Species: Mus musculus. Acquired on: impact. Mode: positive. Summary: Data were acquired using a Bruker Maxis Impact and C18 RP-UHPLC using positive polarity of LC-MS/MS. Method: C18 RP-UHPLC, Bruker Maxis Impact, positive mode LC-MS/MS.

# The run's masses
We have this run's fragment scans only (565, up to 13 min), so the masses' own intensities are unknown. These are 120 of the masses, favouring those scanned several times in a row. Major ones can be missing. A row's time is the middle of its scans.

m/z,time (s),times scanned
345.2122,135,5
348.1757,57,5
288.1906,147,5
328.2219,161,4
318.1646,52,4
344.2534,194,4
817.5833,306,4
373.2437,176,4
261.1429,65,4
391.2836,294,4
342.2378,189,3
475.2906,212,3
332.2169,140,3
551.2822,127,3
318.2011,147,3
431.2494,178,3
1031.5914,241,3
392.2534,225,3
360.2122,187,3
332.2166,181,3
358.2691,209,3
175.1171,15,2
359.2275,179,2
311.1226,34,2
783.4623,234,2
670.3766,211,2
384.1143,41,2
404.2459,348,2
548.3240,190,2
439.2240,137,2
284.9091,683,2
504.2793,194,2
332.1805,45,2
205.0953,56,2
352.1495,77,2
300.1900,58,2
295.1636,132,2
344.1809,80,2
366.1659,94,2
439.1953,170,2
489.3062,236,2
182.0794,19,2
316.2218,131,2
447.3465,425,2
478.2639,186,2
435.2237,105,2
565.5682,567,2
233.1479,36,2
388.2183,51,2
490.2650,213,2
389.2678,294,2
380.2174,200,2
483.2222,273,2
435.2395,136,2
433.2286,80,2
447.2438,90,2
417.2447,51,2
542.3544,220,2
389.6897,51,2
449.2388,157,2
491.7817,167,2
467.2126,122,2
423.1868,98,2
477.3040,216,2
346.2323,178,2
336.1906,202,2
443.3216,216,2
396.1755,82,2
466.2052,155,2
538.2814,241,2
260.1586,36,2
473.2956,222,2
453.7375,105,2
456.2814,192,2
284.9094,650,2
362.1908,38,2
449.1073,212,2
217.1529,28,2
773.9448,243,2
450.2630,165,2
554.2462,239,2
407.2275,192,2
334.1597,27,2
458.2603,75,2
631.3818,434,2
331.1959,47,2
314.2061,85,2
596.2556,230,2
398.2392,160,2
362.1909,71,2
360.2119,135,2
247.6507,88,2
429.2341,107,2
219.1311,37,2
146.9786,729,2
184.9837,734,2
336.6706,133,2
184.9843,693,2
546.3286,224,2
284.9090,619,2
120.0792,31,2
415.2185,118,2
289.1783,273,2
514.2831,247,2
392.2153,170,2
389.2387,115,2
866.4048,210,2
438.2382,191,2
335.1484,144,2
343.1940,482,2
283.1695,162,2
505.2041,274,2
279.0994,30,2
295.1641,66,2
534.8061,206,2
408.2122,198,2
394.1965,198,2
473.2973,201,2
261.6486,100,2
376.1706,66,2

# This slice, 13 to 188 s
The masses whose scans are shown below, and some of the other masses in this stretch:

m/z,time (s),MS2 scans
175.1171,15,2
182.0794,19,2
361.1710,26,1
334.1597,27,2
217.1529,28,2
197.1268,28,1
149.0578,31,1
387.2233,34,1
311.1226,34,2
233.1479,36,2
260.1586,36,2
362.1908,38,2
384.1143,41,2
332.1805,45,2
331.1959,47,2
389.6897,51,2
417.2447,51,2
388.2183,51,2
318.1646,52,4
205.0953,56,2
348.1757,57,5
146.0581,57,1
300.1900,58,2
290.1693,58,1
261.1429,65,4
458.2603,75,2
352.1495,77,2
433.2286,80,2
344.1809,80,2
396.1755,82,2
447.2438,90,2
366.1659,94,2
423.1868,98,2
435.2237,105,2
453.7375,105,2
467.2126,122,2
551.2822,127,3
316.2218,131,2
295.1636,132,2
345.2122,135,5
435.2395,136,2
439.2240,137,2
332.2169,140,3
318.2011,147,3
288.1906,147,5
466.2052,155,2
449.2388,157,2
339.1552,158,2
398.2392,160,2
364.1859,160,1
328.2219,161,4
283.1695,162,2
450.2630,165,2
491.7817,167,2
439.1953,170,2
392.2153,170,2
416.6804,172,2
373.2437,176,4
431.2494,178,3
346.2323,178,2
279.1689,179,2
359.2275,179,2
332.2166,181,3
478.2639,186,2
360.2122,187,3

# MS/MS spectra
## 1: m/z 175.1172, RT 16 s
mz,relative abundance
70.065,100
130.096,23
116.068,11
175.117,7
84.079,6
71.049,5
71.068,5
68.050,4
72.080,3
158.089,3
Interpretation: Ion formula C6H15N4O2+; adduct and structure open. Confidence 1.00. Class: Carboxylic acids and derivatives.
Assigned peaks:
175.117: precursor
130.096: C5H12N3O+ (loss of CH3NO)
84.079: C5H10N+ (loss of CH5N3O2)
71.049: C4H7O+ (loss of C2H8N4O)
70.065: C4H8N+ (loss of C2H7N3O2)

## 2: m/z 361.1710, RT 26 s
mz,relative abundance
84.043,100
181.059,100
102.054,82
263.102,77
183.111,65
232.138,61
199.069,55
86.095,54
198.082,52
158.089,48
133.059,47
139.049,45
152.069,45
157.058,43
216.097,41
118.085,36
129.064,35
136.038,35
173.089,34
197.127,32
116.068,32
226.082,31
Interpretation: Likely formula C14H24N4O7 ([M+H]+, ion C14H25N4O7+). Confidence 0.93.
Assigned peaks:
263.102: C13H15N2O4+
216.097: C8H14N3O4+ (loss of C6H11NO3)
199.069: C8H11N2O4+ (loss of C6H14N2O3)
197.127: C10H17N2O2+ (loss of C4H8N2O5)
183.111: C9H15N2O2+ (loss of C5H10N2O5)
181.059: C8H9N2O3+ (loss of C6H16N2O4)
173.089: C7H13N2O3+ (loss of C7H12N2O4)
157.058: C6H9N2O3+
152.069: C8H10NO2+
139.049: C6H7N2O2+
136.038: C7H6NO2+
133.059: C4H9N2O3+
129.064: C5H9N2O2+
118.085: C5H12NO2+
102.054: C4H8NO2+
86.095: C5H12N+
84.043: C4H6NO+
Possible structures for C14H24N4O7 [M+H]+ (probability):
Asn-Glu-Val, CC(C)C(NC(=O)C(CCC(=O)O)NC(=O)C(N)CC(N)=O)C(=O)O: 0.04
Asp-Gln-Val, CC(C)C(NC(=O)C(CCC(N)=O)NC(=O)C(N)CC(=O)O)C(=O)O: 0.04
Glu-Asn-Val, CC(C)C(NC(=O)C(CC(N)=O)NC(=O)C(N)CCC(=O)O)C(=O)O: 0.03
other: 0.89

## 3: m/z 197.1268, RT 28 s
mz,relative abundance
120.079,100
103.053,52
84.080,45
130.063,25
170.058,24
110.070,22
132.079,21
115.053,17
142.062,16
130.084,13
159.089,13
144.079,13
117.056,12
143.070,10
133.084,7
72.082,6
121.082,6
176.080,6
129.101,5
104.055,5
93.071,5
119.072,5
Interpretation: Ion formula C10H17N2O2+; adduct and structure open. Possibly formed in the source. Confidence 1.00.
Assigned peaks:
144.079: C10H10N+ (loss of 2 H2O + NH3)
132.079: C9H10N+
130.084: C6H12NO2+ (loss of C4H5N)
130.063: C9H8N+
129.101: C6H13N2O+ (loss of C4H4O)
115.053: C9H7+
103.053: C8H7+
84.080: C5H10N+ (loss of C5H7NO2)

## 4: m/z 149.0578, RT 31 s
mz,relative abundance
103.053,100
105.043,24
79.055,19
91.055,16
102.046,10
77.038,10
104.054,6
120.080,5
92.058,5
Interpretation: Ion formula C9H9O2+; adduct and structure open. Confidence 0.91.
Assigned peaks:
103.053: C8H7+ (loss of CH2O2)
91.055: C7H7+ (loss of C2H2O2)
79.055: C6H7+ (loss of C3H2O2)
77.038: C6H5+ (loss of C3H4O2)

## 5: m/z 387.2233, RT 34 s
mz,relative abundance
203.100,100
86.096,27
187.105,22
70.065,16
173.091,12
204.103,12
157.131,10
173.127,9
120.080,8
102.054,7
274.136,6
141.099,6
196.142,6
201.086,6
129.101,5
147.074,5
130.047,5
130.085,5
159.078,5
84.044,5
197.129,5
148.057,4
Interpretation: Likely formula C17H30N4O6 ([M+H]+, ion C17H31N4O6+). Confidence 0.95. Class: Polypeptides.
Assigned peaks:
274.136: C11H20N3O5+ (loss of C6H11NO)
203.100: C8H15N2O4+ (loss of C9H16N2O2)
201.086: C8H13N2O4+ (loss of C9H18N2O2)
197.129: C15H17+
196.142: C10H18N3O+ (loss of C7H13NO5)
187.105: C8H15N2O3+
173.127: C8H17N2O2+
173.091: C7H13N2O3+
159.078: C11H11O+
157.131: C8H17N2O+
147.074: C5H11N2O3+
141.099: C7H13N2O+
130.085: C6H12NO2+
129.101: C6H13N2O+
102.054: C4H8NO2+
86.096: C5H12N+
84.044: C4H6NO+
70.065: C4H8N+
Possible structures for C17H30N4O6 [M+H]+ (probability):
CC(C)CC(N)C(=O)NC(C)C(=O)N1CCCC1C(=O)NC(CO)C(=O)O (in silico): 0.07
CCC(C)C(N)C(=O)NC(C)C(=O)N1CCCC1C(=O)NC(CO)C(=O)O (in silico): 0.05
other: 0.88

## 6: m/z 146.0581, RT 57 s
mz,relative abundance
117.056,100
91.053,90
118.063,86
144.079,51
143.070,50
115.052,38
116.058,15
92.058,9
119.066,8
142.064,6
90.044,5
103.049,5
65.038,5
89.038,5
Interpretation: Ion formula C9H8NO+; adduct and structure open. Confidence 1.00. Class: Indoles and derivatives.
Assigned peaks:
118.063: C8H8N+ (loss of CO)
91.053: C7H7+ (loss of C2HNO)
89.038: C7H5+ (loss of C2H3NO)
65.038: C5H5+ (loss of C4H3NO)

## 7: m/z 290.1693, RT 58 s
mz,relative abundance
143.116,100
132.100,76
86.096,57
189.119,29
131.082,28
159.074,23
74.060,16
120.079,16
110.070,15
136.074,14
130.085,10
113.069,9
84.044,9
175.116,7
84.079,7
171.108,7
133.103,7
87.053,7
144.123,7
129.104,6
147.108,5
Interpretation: Likely formula C12H23N3O5 ([M+H]+, ion C12H24N3O5+). Confidence 0.96. Class: Carboxylic acids and derivatives.
Assigned peaks:
159.074: C6H11N2O3+ (loss of C6H13NO2)
143.116: C7H15N2O+ (loss of C5H9NO4)
132.100: C6H14NO2+ (loss of C6H10N2O3)
131.082: C5H11N2O2+ (loss of C7H13NO3)
130.085: C6H12NO2+ (loss of C6H12N2O3)
113.069: C5H9N2O+ (loss of C7H15NO4)
110.070: C5H8N3+ (loss of C7H16O5)
87.053: C3H7N2O+
86.096: C5H12N+
84.079: C5H10N+
84.044: C4H6NO+
74.060: C3H8NO+

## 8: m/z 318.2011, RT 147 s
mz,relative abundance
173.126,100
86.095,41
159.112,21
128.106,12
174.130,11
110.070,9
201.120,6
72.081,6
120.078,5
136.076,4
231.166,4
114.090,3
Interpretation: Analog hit: Ser-Ile | CCC(C)C(NC(=O)C(N)CO)C(=O)O | [M+H]+ | delta +99.0684 | +C5H9NO. So [M+H]+ of C14H27N3O5. The link is tentative.
Assigned peaks:
231.166: C11H23N2O3+ (loss of C3H5NO2)
201.120: C9H17N2O3+ (loss of C5H11NO2)
173.126: C8H17N2O2+ (loss of C6H11NO3)
159.112: C7H15N2O2+ (loss of C7H13NO3)
128.106: C7H14NO+ (loss of C7H14N2O4)
110.070: C5H8N3+
86.095: C5H12N+
72.081: C4H10N+

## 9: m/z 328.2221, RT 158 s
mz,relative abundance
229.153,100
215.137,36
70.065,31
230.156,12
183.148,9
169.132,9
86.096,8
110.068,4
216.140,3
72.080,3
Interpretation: [M+H]+ of C16H29N3O4; a weak lead is CCC(C)C(NC(=O)C1CCCN1C(=O)C(N)C(C)C)C(=O)O or something close to it. Confidence 0.52.
Assigned peaks:
229.153: C11H21N2O3+ (loss of C5H9NO)
215.137: C10H19N2O3+ (loss of C6H11NO)
183.148: C10H19N2O+ (loss of C6H11NO3)
169.132: C9H17N2O+ (loss of C7H13NO3)
86.096: C5H12N+
70.065: C4H8N+
Possible structures for C16H29N3O4 [M+H]+ (probability):
CCC(C)C(NC(=O)C1CCCN1C(=O)C(N)C(C)C)C(=O)O: 0.32
Diprotin B, CC(C)CC(NC(=O)C1CCCN1C(=O)C(N)C(C)C)C(=O)O: 0.21
Ile-Pro-Val, CCC(C)C(N)C(=O)N1CCCC1C(=O)NC(C(=O)O)C(C)C: 0.04
other: 0.43

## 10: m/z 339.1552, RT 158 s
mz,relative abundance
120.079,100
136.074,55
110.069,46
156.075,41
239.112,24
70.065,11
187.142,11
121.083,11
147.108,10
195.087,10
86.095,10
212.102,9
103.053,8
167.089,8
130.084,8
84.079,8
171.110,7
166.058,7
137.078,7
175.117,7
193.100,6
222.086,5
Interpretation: Fragments with one fitting formula: 103.053 C8H7+, 86.095 C5H12N+, 84.079 C5H10N+, 70.065 C4H8N+.

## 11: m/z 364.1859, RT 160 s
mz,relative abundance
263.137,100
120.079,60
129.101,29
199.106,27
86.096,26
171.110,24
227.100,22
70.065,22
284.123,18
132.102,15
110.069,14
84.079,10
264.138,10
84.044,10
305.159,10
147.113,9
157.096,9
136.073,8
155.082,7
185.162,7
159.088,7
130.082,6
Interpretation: Likely formula C18H25N3O5 ([M+H]+, ion C18H26N3O5+). Confidence 0.91.
Assigned peaks:
284.123: C12H18N3O5+ (loss of C6H8)
263.137: C14H19N2O3+ (loss of C4H7NO2)
227.100: C10H15N2O4+ (loss of C8H11NO)
199.106: C9H15N2O3+ (loss of C9H11NO2)
185.162: C10H21N2O+ (loss of C8H5NO4)
171.110: C8H15N2O2+ (loss of C10H11NO3)
157.096: C7H13N2O2+
132.102: C6H14NO2+
129.101: C6H13N2O+
110.069: C5H8N3+
86.096: C5H12N+
84.079: C5H10N+
84.044: C4H6NO+
70.065: C4H8N+
Possible structures for C18H25N3O5 [M+H]+ (probability):
Thr-Pro-Phe, CC(O)C(N)C(=O)N1CCCC1C(=O)NC(Cc1ccccc1)C(=O)O: 0.26
other: 0.74

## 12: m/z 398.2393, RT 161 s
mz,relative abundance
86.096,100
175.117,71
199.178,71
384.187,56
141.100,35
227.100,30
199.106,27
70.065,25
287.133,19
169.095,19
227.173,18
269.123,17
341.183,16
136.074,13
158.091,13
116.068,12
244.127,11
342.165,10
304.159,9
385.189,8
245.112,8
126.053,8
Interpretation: Fragments with one fitting formula: 116.068 C5H10NO2+, 86.096 C5H12N+, 70.065 C4H8N+.

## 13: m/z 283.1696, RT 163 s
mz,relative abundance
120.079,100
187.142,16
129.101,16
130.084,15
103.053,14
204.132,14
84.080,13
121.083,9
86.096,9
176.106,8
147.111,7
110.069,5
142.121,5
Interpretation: Fragments with one fitting formula: 103.053 C8H7+, 86.096 C5H12N+, 84.080 C5H10N+.

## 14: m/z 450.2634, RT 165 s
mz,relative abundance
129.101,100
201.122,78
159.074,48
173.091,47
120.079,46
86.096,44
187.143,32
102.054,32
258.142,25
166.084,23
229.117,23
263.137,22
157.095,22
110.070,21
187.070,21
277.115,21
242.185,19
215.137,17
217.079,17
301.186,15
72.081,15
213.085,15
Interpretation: Fragments with one fitting formula: 102.054 C4H8NO2+, 86.096 C5H12N+, 72.081 C4H10N+.

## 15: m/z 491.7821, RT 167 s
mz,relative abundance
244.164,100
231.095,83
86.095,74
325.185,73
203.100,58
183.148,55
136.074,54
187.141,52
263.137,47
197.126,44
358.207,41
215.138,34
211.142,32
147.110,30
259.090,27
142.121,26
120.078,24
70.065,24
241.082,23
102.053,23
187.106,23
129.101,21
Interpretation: Fragments with one fitting formula: 147.110 C6H15N2O2+, 102.053 C4H8NO2+, 86.095 C5H12N+, 70.065 C4H8N+.

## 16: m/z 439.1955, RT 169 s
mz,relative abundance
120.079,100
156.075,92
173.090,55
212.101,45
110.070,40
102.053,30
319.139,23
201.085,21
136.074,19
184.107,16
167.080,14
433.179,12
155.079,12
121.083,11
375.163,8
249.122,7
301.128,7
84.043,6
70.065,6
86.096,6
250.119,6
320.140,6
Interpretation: Fragments with one fitting formula: 102.053 C4H8NO2+, 86.096 C5H12N+, 70.065 C4H8N+.

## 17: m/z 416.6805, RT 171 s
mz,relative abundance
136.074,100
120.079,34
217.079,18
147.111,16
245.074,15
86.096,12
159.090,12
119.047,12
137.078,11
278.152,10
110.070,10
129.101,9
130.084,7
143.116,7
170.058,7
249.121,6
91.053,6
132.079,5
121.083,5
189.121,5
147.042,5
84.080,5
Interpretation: Fragments with one fitting formula: 91.053 C7H7+, 86.096 C5H12N+.

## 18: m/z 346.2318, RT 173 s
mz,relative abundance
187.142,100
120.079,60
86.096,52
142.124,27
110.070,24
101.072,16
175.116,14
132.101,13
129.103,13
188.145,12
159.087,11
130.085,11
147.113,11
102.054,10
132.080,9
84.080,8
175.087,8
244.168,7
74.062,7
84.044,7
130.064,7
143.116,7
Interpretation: Likely formula C16H31N3O5 ([M+H]+, ion C16H32N3O5+). Confidence 0.93. Class: Polypeptides.
Assigned peaks:
187.142: C9H19N2O2+ (loss of C7H13NO3)
147.113: C6H15N2O2+ (loss of C10H17NO3)
143.116: C7H15N2O+
132.101: C6H14NO2+
132.080: C9H10N+
130.085: C6H12NO2+
130.064: C9H8N+
110.070: C5H8N3+
102.054: C4H8NO2+
86.096: C5H12N+
84.080: C5H10N+
84.044: C4H6NO+
Possible structures for C16H31N3O5 [M+H]+ (probability):
Thr-Ile-Ile, CCC(C)C(NC(=O)C(NC(=O)C(N)C(C)O)C(C)CC)C(=O)O: 0.18
Thr-Leu-Ile, CCC(C)C(NC(=O)C(CC(C)C)NC(=O)C(N)C(C)O)C(=O)O: 0.05
Thr-Ile-Leu, CCC(C)C(NC(=O)C(N)C(C)O)C(=O)NC(CC(C)C)C(=O)O: 0.04
other: 0.73

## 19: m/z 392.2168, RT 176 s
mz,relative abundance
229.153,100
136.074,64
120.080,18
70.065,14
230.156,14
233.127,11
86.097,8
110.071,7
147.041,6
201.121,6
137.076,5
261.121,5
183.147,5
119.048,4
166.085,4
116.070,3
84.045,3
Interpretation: [M+H]+ of C20H29N3O5; a weak lead is Tyr-Pro-Ile, CCC(C)C(NC(=O)C1CCCN1C(=O)C(N)Cc1ccc(O)cc1)C(=O)O or something close to it. Confidence 0.52.
Assigned peaks:
261.121: C14H17N2O3+ (loss of C6H13NO2)
233.127: C13H17N2O2+ (loss of C7H13NO3)
229.153: C11H21N2O3+ (loss of C9H9NO2)
201.121: C9H17N2O3+ (loss of C11H13NO2)
183.147: C10H19N2O+
110.071: C5H8N3+
86.097: C5H12N+
70.065: C4H8N+
Possible structures for C20H29N3O5 [M+H]+ (probability):
Tyr-Pro-Ile, CCC(C)C(NC(=O)C1CCCN1C(=O)C(N)Cc1ccc(O)cc1)C(=O)O: 0.11
other: 0.89

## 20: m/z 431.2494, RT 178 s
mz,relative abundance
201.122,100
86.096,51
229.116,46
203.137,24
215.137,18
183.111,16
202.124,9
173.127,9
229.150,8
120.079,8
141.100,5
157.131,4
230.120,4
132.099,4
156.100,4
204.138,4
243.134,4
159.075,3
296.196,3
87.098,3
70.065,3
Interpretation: Likely formula C19H34N4O7 ([M+H]+, ion C19H35N4O7+). Confidence 0.88.
Assigned peaks:
229.116: C10H17N2O4+
215.137: C10H19N2O3+
203.137: C9H19N2O3+
201.122: C9H17N2O3+
183.111: C9H15N2O2+
173.127: C8H17N2O2+
157.131: C8H17N2O+
141.100: C7H13N2O+
86.096: C5H12N+

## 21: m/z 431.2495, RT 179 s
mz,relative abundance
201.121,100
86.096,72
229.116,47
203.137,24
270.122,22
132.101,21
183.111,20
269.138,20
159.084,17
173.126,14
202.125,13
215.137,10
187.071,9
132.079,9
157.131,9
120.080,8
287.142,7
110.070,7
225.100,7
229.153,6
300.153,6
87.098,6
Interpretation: Likely formula C19H34N4O7 ([M+H]+, ion C19H35N4O7+). Confidence 0.85.
Assigned peaks:
300.153: C13H22N3O5+ (loss of C6H13NO2)
269.138: C14H21O5+ (loss of C5H14N4O2)
229.153: C11H21N2O3+
229.116: C10H17N2O4+
225.100: C14H13N2O+
215.137: C10H19N2O3+
203.137: C9H19N2O3+
201.121: C9H17N2O3+
183.111: C9H15N2O2+
173.126: C8H17N2O2+
157.131: C8H17N2O+
132.101: C6H14NO2+
132.079: C9H10N+
110.070: C5H8N3+
86.096: C5H12N+

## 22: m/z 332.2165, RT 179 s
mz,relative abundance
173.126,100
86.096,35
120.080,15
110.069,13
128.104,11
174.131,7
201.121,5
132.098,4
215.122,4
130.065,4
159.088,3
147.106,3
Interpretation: Likely formula C15H29N3O5 ([M+H]+, ion C15H30N3O5+). Confidence 0.94. Class: Carboxylic acids and derivatives.
Assigned peaks:
201.121: C9H17N2O3+ (loss of C6H13NO2)
173.126: C8H17N2O2+ (loss of C7H13NO3)
128.104: C7H14NO+
110.069: C5H8N3+
86.096: C5H12N+
Possible structures for C15H29N3O5 [M+H]+ (probability):
Ser-Ile-Ile, CCC(C)C(NC(=O)C(NC(=O)C(N)CO)C(C)CC)C(=O)O: 0.16
Ser-Ile-Leu, CCC(C)C(NC(=O)C(N)CO)C(=O)NC(CC(C)C)C(=O)O: 0.10
Ser-Leu-Leu, CC(C)CC(NC(=O)C(CC(C)C)NC(=O)C(N)CO)C(=O)O: 0.04
Ser-Leu-Ile, CCC(C)C(NC(=O)C(CC(C)C)NC(=O)C(N)CO)C(=O)O: 0.04
other: 0.66

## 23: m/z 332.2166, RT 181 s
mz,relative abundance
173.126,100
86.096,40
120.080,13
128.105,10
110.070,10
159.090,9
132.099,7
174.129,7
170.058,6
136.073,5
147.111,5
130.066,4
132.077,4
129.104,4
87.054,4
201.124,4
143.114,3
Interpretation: Likely formula C15H29N3O5 ([M+H]+, ion C15H30N3O5+). Confidence 0.92. Class: Carboxylic acids and derivatives.
Assigned peaks:
173.126: C8H17N2O2+ (loss of C7H13NO3)
170.058: C11H8NO+
159.090: C10H11N2+
147.111: C6H15N2O2+ (loss of C9H15NO3)
132.099: C6H14NO2+
128.105: C7H14NO+
110.070: C5H8N3+
86.096: C5H12N+
Possible structures for C15H29N3O5 [M+H]+ (probability):
Ser-Ile-Ile, CCC(C)C(NC(=O)C(NC(=O)C(N)CO)C(C)CC)C(=O)O: 0.16
Ser-Ile-Leu, CCC(C)C(NC(=O)C(N)CO)C(=O)NC(CC(C)C)C(=O)O: 0.10
Ser-Leu-Leu, CC(C)CC(NC(=O)C(CC(C)C)NC(=O)C(N)CO)C(=O)O: 0.04
Ser-Leu-Ile, CCC(C)C(NC(=O)C(CC(C)C)NC(=O)C(N)CO)C(=O)O: 0.04
other: 0.66

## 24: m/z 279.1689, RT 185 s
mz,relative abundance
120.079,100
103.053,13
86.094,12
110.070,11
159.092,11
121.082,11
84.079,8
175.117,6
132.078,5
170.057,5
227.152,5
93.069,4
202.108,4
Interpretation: [M+H]+ of C15H22N2O3; a weak lead is 2-[[(2S)-2-amino-3-phenylpropanoyl]amino]hexanoic acid, CCCCC(NC(=O)C(N)Cc1ccccc1)C(=O)O or something close to it. Confidence 0.52. Class: Carboxylic acids and derivatives.
Assigned peaks:
132.078: C9H10N+ (loss of C6H13NO3)
103.053: C8H7+ (loss of C7H16N2O3)
93.069: C7H9+ (loss of C8H14N2O3)
84.079: C5H10N+ (loss of C10H13NO3)

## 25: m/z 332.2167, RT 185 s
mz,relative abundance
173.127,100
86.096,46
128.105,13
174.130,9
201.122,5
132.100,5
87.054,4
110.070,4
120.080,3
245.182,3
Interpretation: Likely formula C15H29N3O5 ([M+H]+, ion C15H30N3O5+). Confidence 0.97.
Assigned peaks:
201.122: C9H17N2O3+ (loss of C6H13NO2)
173.127: C8H17N2O2+ (loss of C7H13NO3)
132.100: C6H14NO2+
128.105: C7H14NO+
86.096: C5H12N+
Possible structures for C15H29N3O5 [M+H]+ (probability):
Ser-Ile-Ile, CCC(C)C(NC(=O)C(NC(=O)C(N)CO)C(C)CC)C(=O)O: 0.16
Ser-Ile-Leu, CCC(C)C(NC(=O)C(N)CO)C(=O)NC(CC(C)C)C(=O)O: 0.10
Ser-Leu-Leu, CC(C)CC(NC(=O)C(CC(C)C)NC(=O)C(N)CO)C(=O)O: 0.04
Ser-Leu-Ile, CCC(C)C(NC(=O)C(CC(C)C)NC(=O)C(N)CO)C(=O)O: 0.04
other: 0.66

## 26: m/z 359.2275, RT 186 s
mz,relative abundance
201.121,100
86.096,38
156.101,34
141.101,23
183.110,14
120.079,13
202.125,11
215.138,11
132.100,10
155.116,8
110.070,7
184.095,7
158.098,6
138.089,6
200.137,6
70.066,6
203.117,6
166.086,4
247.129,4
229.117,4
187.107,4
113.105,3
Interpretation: [M+H]+ of C16H30N4O5; a weak lead is Asn-Ile-Leu, CCC(C)C(NC(=O)C(N)CC(N)=O)C(=O)NC(CC(C)C)C(=O)O or something close to it. Confidence 0.51.
Assigned peaks:
229.117: C10H17N2O4+ (loss of C6H14N2O)
215.138: C10H19N2O3+ (loss of C6H12N2O2)
201.121: C9H17N2O3+ (loss of C7H14N2O2)
200.137: C9H18N3O2+ (loss of C7H13NO3)
184.095: C9H14NO3+ (loss of C7H17N3O2)
183.110: C9H15N2O2+ (loss of C7H16N2O3)
166.086: C9H12NO2+ (loss of C7H19N3O3)
156.101: C8H14NO2+
155.116: C8H15N2O+
141.101: C7H13N2O+
138.089: C8H12NO+
132.100: C6H14NO2+
110.070: C5H8N3+
86.096: C5H12N+
70.066: C4H8N+

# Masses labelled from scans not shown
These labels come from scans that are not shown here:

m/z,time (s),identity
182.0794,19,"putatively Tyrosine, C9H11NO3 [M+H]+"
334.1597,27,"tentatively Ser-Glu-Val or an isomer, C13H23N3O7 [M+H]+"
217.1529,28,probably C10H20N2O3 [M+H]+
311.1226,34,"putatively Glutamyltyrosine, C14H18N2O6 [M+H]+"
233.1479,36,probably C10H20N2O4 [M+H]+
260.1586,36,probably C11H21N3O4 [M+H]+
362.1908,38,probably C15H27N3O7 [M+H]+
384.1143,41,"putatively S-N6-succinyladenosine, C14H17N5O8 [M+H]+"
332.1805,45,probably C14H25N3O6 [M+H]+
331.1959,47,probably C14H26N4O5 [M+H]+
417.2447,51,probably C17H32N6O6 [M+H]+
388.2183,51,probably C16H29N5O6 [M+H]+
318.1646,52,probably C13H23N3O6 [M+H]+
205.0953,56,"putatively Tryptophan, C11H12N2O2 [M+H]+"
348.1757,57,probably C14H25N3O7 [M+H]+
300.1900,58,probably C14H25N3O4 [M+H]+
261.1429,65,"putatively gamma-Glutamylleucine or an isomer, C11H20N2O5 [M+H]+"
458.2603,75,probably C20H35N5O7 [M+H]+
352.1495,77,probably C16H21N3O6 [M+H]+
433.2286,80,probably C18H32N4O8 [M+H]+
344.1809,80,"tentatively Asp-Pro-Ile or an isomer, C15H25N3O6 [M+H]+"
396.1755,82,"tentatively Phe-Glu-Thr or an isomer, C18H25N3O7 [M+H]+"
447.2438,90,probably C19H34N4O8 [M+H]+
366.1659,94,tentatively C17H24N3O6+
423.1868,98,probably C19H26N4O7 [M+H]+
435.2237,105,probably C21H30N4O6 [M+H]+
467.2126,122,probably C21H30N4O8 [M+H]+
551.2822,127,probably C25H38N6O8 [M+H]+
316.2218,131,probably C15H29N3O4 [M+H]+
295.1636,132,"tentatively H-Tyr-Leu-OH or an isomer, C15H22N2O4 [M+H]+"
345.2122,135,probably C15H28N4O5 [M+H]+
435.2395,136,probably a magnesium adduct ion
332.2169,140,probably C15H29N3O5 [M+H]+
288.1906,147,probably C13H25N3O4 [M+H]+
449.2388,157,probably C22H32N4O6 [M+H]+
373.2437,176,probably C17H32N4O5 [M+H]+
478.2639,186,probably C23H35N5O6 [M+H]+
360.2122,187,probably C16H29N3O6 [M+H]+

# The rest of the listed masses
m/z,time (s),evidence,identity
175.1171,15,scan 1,C6H15N4O2+
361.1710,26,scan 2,probably C14H24N4O7 [M+H]+
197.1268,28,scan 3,C10H17N2O2+
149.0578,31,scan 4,C9H9O2+
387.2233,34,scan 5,probably C17H30N4O6 [M+H]+
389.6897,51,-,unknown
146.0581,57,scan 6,C9H8NO+
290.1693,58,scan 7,probably C12H23N3O5 [M+H]+
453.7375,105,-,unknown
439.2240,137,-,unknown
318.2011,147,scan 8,probably C14H27N3O5 [M+H]+
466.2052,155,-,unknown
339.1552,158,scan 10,unknown
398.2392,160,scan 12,unknown
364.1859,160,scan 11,probably C18H25N3O5 [M+H]+
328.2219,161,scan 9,"tentatively CCC(C)C(NC(=O)C1CCCN1C(=O)C(N)C(C)C)C(=O)O or an isomer, C16H29N3O4 [M+H]+"
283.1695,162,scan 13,unknown
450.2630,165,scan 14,unknown
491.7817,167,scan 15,unknown
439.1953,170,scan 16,unknown
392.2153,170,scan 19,"tentatively Tyr-Pro-Ile or an isomer, C20H29N3O5 [M+H]+"
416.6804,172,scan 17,unknown
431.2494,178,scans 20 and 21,probably C19H34N4O7 [M+H]+
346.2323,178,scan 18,probably C16H31N3O5 [M+H]+
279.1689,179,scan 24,"tentatively 2-[[(2S)-2-amino-3-phenylpropanoyl]amino]hexanoic acid or an isomer, C15H22N2O3 [M+H]+"
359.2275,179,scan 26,"tentatively Asn-Ile-Leu or an isomer, C16H30N4O5 [M+H]+"
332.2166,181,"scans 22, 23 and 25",probably C15H29N3O5 [M+H]+